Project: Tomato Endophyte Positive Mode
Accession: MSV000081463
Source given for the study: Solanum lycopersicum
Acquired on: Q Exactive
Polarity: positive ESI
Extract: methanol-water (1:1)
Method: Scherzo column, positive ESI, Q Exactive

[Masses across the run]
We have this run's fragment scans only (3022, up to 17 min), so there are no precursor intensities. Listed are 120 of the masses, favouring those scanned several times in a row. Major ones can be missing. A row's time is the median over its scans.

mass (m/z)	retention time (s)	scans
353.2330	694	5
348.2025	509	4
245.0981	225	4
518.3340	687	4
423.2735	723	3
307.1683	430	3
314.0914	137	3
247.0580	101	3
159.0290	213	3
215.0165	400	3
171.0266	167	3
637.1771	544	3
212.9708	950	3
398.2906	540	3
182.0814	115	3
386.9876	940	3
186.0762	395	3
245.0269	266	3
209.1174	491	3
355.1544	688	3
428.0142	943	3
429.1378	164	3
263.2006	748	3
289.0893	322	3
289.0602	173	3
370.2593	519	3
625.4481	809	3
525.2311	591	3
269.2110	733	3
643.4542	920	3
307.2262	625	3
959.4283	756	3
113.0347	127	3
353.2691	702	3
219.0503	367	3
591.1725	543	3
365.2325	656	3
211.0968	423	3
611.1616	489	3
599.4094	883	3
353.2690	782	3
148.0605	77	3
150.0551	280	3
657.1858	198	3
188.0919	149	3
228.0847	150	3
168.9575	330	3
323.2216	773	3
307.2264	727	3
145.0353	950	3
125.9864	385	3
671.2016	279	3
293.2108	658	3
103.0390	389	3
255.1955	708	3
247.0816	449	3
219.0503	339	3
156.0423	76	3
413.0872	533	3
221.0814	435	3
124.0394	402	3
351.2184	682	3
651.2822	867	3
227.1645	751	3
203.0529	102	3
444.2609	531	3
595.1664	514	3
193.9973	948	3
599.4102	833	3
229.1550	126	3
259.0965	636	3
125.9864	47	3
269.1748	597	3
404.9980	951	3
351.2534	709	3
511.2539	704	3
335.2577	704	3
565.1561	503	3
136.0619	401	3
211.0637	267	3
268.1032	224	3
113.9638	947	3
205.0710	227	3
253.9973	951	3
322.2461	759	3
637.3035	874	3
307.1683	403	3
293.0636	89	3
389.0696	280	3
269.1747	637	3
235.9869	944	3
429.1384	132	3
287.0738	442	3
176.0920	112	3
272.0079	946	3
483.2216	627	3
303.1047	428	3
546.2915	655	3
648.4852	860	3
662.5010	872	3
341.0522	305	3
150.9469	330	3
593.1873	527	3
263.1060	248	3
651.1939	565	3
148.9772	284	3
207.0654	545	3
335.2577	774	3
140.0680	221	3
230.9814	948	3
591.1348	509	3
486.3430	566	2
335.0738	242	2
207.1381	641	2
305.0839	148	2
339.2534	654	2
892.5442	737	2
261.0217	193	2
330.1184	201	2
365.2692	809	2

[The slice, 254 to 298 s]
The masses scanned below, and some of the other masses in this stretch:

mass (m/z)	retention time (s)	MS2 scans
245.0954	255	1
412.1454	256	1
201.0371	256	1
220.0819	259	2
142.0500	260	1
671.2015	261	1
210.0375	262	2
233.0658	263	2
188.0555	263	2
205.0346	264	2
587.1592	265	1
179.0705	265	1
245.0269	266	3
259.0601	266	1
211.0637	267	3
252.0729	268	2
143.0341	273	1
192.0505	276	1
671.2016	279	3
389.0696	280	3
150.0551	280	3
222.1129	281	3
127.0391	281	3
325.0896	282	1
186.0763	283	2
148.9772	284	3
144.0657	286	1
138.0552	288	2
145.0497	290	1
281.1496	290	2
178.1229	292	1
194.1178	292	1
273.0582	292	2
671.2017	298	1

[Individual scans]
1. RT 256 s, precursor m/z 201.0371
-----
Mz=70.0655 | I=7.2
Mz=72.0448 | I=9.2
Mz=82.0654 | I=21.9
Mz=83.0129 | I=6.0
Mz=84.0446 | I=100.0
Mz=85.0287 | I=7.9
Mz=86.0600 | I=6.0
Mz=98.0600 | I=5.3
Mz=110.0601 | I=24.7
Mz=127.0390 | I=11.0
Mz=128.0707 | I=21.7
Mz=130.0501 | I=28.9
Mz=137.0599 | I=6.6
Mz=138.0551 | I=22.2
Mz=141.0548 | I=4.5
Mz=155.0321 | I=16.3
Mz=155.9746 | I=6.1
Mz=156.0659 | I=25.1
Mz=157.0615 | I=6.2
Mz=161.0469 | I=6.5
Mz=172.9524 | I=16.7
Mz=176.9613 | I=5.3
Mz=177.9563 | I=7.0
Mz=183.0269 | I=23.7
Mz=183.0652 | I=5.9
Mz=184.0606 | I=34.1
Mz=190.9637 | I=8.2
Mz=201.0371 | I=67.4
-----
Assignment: C6H10NaO6+; most likely C6H10O6 as [M+Na]+. No structure assigned. Some main peaks are unassigned, so the spectrum may be mixed.

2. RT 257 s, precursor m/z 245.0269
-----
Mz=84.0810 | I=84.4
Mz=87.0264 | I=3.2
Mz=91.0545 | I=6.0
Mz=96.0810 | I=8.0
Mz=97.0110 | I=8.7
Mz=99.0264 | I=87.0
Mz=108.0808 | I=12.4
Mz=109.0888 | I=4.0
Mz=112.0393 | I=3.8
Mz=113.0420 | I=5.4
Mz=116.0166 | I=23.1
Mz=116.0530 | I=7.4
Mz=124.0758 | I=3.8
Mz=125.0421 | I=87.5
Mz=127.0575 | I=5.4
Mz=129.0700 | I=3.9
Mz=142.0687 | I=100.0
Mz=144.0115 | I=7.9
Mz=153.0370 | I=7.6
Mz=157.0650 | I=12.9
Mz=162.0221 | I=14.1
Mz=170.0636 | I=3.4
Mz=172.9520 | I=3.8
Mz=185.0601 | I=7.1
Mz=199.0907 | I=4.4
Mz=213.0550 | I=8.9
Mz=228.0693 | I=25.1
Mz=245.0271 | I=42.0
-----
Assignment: Fragments with one fitting formula: 91.0545 C7H7+. No confident formula. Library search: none.

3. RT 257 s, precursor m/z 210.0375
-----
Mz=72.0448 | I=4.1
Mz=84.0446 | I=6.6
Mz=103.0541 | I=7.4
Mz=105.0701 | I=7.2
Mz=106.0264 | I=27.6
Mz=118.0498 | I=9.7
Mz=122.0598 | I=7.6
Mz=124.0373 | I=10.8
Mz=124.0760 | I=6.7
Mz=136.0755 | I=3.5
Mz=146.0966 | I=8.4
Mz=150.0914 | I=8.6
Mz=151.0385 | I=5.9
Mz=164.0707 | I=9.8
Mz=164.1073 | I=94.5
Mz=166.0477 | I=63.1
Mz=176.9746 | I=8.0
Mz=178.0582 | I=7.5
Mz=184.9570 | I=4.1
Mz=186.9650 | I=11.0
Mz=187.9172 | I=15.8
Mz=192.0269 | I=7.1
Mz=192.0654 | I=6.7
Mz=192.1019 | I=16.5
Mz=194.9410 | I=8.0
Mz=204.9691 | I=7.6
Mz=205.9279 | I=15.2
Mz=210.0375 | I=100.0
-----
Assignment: C7H9NNaO5+; most likely C7H9NO5 as [M+Na]+. No structure assigned.

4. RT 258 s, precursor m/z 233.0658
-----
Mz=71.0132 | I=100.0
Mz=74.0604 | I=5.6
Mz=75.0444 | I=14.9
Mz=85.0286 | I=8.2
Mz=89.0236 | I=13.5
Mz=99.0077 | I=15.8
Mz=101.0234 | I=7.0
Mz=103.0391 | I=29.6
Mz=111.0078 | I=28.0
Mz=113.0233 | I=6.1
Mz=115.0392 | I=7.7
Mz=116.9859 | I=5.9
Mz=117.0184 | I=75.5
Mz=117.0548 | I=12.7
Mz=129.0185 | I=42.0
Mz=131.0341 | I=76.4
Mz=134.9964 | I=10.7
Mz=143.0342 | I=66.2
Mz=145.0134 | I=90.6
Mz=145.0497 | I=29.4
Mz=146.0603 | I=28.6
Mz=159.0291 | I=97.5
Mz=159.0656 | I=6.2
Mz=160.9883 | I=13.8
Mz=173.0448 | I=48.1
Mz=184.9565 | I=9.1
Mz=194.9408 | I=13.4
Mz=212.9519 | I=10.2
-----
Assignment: C9H13O7+; most likely C9H12O7 as [M+H]+. No structure assigned. Confidence 0.81.
Annotated peaks:
  173.0448 C7H9O5+
  159.0656 C7H11O4+
  159.0291 C6H7O5+
  145.0497 C6H9O4+
  145.0134 C5H5O5+
  143.0342 C6H7O4+
  131.0341 C5H7O4+
  129.0185 C5H5O4+
  117.0548 C5H9O3+
  117.0184 C4H5O4+
  115.0392 C5H7O3+
  113.0233 C5H5O3+
  111.0078 C5H3O3+
  103.0391 C4H7O3+
  101.0234 C4H5O3+
  99.0077 C4H3O3+
  89.0236 C3H5O3+
  85.0286 C4H5O2+
  75.0444 C3H7O2+
  71.0132 C3H3O2+

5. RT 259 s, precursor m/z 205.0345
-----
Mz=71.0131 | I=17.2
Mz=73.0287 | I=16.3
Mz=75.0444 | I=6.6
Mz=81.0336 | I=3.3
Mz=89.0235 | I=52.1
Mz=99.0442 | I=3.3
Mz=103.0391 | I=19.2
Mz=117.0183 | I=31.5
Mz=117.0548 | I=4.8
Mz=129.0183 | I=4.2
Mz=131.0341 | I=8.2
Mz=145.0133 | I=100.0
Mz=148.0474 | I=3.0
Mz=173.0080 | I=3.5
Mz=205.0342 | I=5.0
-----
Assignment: Ion formula probably C7H9O7+. Confidence 0.81.
Annotated peaks:
  205.0342 precursor
  145.0133 C5H5O5+
  131.0341 C5H7O4+
  129.0183 C5H5O4+
  117.0548 C5H9O3+
  117.0183 C4H5O4+
  103.0391 C4H7O3+
  89.0235 C3H5O3+
  75.0444 C3H7O2+
  73.0287 C3H5O2+
  71.0131 C3H3O2+

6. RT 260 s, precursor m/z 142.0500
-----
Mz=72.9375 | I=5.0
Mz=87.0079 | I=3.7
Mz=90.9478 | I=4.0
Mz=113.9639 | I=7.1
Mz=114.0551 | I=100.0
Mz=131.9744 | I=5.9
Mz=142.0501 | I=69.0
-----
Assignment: Ion formula probably C6H8NO3+. Confidence 0.66.
Annotated peaks:
  142.0501 precursor
  114.0551 C5H8NO2+

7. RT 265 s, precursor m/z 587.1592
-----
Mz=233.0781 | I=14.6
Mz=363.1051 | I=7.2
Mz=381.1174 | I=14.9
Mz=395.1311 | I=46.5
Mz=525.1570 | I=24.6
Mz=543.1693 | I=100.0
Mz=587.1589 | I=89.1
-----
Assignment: C23H32NaO16+; most likely C23H32O16 as [M+Na]+. No structure assigned. Confidence 0.93.
Annotated peaks:
  587.1589 precursor
  543.1693 C22H32NaO14+
  525.1570 C22H30NaO13+
  395.1311 C17H24NaO9+
  363.1051 C16H20NaO8+
  233.0781 C11H14NaO4+

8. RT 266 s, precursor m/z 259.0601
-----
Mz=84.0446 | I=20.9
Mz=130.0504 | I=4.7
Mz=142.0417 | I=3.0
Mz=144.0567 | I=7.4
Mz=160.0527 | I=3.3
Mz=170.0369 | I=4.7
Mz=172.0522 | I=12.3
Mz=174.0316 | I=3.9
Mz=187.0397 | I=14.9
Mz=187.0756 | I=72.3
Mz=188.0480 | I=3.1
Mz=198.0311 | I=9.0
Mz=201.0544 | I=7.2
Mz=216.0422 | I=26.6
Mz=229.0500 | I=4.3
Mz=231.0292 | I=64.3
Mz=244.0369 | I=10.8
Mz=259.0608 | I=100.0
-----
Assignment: Composition C14H11O5+; not identified further. Confidence 0.99.
Annotated peaks:
  259.0608 precursor
  244.0369 C13H8O5+•
  231.0292 C12H7O5+
  229.0500 C13H9O4+
  216.0422 C12H8O4+•
  201.0544 C12H9O3+
  187.0756 C12H11O2+
  187.0397 C11H7O3+
  172.0522 C11H8O2+•
  144.0567 C10H8O+•

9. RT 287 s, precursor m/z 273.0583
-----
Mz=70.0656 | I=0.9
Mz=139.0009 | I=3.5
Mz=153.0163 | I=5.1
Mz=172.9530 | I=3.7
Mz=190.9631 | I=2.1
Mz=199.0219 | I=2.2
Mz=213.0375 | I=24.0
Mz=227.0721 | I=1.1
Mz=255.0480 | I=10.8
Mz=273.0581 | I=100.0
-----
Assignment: C9H14NaO8+; most likely C9H14O8 as [M+Na]+. No structure assigned. Confidence 0.96.
Annotated peaks:
  273.0581 precursor
  255.0480 C9H12NaO7+
  213.0375 C7H10NaO6+
  199.0219 C6H8NaO6+
  153.0163 C5H6NaO4+
  139.0009 C4H4NaO4+
Chance of each structure for C9H14O8 [M+Na]+:
  O=C1OC(C(O)CO)C(OCC(O)CO)=C1O (0.11)
  not listed (0.89)

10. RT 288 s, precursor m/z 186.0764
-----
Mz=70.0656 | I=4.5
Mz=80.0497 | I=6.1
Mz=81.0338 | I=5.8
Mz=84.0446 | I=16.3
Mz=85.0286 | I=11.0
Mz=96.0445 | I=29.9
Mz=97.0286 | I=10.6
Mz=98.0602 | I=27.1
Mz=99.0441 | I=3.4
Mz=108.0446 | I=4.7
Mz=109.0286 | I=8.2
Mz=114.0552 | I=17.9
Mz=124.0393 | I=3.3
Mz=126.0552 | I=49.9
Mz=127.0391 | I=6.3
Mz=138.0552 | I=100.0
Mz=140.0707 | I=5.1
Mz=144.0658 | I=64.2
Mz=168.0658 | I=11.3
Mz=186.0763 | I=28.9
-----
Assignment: Composition C8H12NO4+; not identified further. Confidence 1.00. Class: Organooxygen compounds.
Annotated peaks:
  186.0763 precursor
  168.0658 C8H10NO3+
  144.0658 C6H10NO3+
  140.0707 C7H10NO2+
  138.0552 C7H8NO2+
  127.0391 C6H7O3+
  126.0552 C6H8NO2+
  114.0552 C5H8NO2+
  109.0286 C6H5O2+
  108.0446 C6H6NO+
  98.0602 C5H8NO+
  97.0286 C5H5O2+
  96.0445 C5H6NO+
  85.0286 C4H5O2+
  84.0446 C4H6NO+
  81.0338 C5H5O+
  80.0497 C5H6N+
  70.0656 C4H8N+

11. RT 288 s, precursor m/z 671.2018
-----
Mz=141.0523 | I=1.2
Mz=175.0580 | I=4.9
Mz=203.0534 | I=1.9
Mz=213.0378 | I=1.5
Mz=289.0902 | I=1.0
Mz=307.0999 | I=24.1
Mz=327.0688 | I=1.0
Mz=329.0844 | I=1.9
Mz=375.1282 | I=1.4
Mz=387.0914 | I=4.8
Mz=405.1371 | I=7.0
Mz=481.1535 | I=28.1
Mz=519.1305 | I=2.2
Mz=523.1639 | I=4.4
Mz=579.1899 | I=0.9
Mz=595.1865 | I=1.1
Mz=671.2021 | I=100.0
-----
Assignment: C24H40NaO20+; most likely C24H40O20 as [M+Na]+. No structure assigned. Confidence 0.97. Class: Organooxygen compounds.
Annotated peaks:
  671.2021 precursor
  523.1639 C19H32NaO15+
  519.1305 C19H28NaO15+
  405.1371 C15H26NaO11+
  387.0914 C14H20NaO11+
  329.0844 C12H18NaO9+
  307.0999 C10H20NaO9+
  213.0378 C7H10NaO6+
  203.0534 C6H12NaO6+
  175.0580 C5H12NaO5+
  141.0523 C5H10NaO3+

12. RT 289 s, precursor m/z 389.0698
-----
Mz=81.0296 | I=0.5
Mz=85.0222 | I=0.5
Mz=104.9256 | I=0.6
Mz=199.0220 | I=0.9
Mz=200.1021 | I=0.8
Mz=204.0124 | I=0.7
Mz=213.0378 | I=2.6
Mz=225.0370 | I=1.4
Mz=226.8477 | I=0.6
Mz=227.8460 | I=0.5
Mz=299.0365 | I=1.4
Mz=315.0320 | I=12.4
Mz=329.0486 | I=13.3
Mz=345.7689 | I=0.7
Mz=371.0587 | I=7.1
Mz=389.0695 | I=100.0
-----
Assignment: C13H18NaO12+; most likely C13H18O12 as [M+Na]+. No structure assigned. Confidence 0.72.
Annotated peaks:
  389.0695 precursor
  371.0587 C13H16NaO11+
  329.0486 C11H14NaO10+
  315.0320 C10H12NaO10+
  299.0365 C10H12NaO9+
  225.0370 C8H10NaO6+
  213.0378 C7H10NaO6+
  199.0220 C6H8NaO6+

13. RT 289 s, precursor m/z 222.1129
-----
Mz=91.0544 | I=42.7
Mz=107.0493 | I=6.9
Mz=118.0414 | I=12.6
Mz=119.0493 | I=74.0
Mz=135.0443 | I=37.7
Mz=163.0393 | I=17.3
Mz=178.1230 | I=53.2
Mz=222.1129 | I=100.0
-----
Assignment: Composition C12H16NO3+; not identified further. Confidence 1.00.
Annotated peaks:
  222.1129 precursor
  178.1230 C11H16NO+
  163.0393 C9H7O3+
  135.0443 C8H7O2+
  119.0493 C8H7O+
  118.0414 C8H6O+•
  107.0493 C7H7O+
  91.0544 C7H7+

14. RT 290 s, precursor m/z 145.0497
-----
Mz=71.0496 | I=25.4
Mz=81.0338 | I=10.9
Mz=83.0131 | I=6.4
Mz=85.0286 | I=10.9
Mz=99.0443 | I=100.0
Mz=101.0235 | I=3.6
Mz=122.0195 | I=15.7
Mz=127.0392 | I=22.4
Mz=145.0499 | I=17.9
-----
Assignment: Composition C6H9O4+; not identified further. Confidence 1.00.
Annotated peaks:
  145.0499 precursor
  127.0392 C6H7O3+
  99.0443 C5H7O2+
  85.0286 C4H5O2+
  83.0131 C4H3O2+
  81.0338 C5H5O+
  71.0496 C4H7O+

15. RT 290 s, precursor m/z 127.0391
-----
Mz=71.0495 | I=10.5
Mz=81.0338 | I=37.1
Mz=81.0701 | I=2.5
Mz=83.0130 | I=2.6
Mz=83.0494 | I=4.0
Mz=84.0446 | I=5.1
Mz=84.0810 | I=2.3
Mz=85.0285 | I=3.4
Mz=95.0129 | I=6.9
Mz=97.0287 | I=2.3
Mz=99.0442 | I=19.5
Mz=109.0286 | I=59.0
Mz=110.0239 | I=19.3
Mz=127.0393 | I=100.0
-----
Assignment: Composition C6H7O3+; not identified further. Confidence 1.00.
Annotated peaks:
  127.0393 precursor
  109.0286 C6H5O2+
  99.0442 C5H7O2+
  95.0129 C5H3O2+
  85.0285 C4H5O2+
  83.0494 C5H7O+
  83.0130 C4H3O2+
  81.0338 C5H5O+
  71.0495 C4H7O+

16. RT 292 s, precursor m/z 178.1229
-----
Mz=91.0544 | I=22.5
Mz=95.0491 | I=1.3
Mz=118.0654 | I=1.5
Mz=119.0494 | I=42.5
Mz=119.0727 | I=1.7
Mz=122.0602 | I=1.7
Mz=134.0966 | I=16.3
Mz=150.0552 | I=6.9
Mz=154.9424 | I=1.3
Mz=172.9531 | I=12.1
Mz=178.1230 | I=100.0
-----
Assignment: Composition C11H16NO+; not identified further. Confidence 1.00.
Annotated peaks:
  178.1230 precursor
  134.0966 C9H12N+
  122.0602 C7H8NO+
  119.0494 C8H7O+
  91.0544 C7H7+
Chance of each structure for C11H16NO [M]+:
  (2-formylphenyl)methyl-trimethylazanium, C[N+](C)(C)Cc1ccccc1C=O (0.25)
  [(E)-2-(4-hydroxyphenyl)ethenyl]-trimethylazanium, C[N+](C)(C)C=Cc1ccc(O)cc1 (0.06)
  trimethyl(phenacyl)azanium, C[N+](C)(C)CC(=O)c1ccccc1 (0.05)
  trimethyl-(4-methylbenzoyl)azanium, Cc1ccc(C(=O)[N+](C)(C)C)cc1 (0.04)
  not listed (0.60)

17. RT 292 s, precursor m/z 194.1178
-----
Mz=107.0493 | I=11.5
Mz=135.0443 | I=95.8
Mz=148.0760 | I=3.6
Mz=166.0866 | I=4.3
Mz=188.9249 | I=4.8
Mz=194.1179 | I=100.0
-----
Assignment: Composition C11H16NO2+; not identified further. Confidence 0.99.
Annotated peaks:
  194.1179 precursor
  166.0866 C9H12NO2+
  135.0443 C8H7O2+
  107.0493 C7H7O+

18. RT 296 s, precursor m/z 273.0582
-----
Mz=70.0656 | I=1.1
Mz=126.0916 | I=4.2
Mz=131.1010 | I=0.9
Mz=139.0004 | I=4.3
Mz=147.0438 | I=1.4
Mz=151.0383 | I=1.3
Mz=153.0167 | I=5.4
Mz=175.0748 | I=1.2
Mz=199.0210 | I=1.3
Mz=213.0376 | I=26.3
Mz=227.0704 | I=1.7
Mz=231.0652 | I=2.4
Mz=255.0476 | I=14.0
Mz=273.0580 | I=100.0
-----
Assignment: C9H14NaO8+; most likely C9H14O8 as [M+Na]+. No structure assigned. Confidence 0.96.
Annotated peaks:
  273.0580 precursor
  255.0476 C9H12NaO7+
  213.0376 C7H10NaO6+
  199.0210 C6H8NaO6+
  153.0167 C5H6NaO4+
  151.0383 C8H7O3+
  147.0438 C9H7O2+
  139.0004 C4H4NaO4+
Chance of each structure for C9H14O8 [M+Na]+:
  O=C1OC(C(O)CO)C(OCC(O)CO)=C1O (0.11)
  not listed (0.89)

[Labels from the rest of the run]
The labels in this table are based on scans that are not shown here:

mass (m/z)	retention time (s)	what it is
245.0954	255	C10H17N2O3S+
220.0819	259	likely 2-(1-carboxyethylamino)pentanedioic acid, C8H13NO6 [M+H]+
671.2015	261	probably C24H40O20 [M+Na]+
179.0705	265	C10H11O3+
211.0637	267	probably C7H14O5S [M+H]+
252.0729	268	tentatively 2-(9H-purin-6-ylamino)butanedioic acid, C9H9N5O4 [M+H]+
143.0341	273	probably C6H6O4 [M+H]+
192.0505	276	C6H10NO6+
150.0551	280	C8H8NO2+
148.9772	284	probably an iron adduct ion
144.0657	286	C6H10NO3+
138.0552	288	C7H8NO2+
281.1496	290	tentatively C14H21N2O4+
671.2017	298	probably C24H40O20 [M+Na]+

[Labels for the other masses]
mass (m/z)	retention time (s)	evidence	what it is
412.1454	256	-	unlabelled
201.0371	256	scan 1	probably C6H10O6 [M+Na]+ (the spectrum may be mixed)
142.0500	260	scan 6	tentatively C6H8NO3+
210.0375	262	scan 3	probably C7H9NO5 [M+Na]+
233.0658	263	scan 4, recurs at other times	probably C9H12O7 [M+H]+ (perhaps background, or a peak's tail)
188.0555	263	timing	probably [M+H]+ of the molecule that gives 210.0375 (C7H9NO5)
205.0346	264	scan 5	tentatively C7H9O7+
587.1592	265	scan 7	probably C23H32O16 [M+Na]+
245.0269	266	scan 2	unlabelled
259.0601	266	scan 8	C14H11O5+
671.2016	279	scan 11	probably C24H40O20 [M+Na]+
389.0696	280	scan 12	probably C13H18O12 [M+Na]+
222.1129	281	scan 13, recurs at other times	C12H16NO3+ (perhaps background, or a peak's tail)
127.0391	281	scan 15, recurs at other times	C6H7O3+ (perhaps background, or a peak's tail)
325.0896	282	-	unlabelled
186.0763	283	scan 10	C8H12NO4+
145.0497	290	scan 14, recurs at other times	C6H9O4+ (perhaps background, or a peak's tail)
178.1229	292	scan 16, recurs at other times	C11H16NO+ (perhaps background, or a peak's tail)
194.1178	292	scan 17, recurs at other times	C11H16NO2+ (perhaps background, or a peak's tail)
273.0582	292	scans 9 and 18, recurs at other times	probably C9H14O8 [M+Na]+ (perhaps background, or a peak's tail)

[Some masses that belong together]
- At 262 s, 2 masses probably come from one molecule, C7H9NO5: 210.0375 [M+Na]+ and 188.0555 [M+H]+.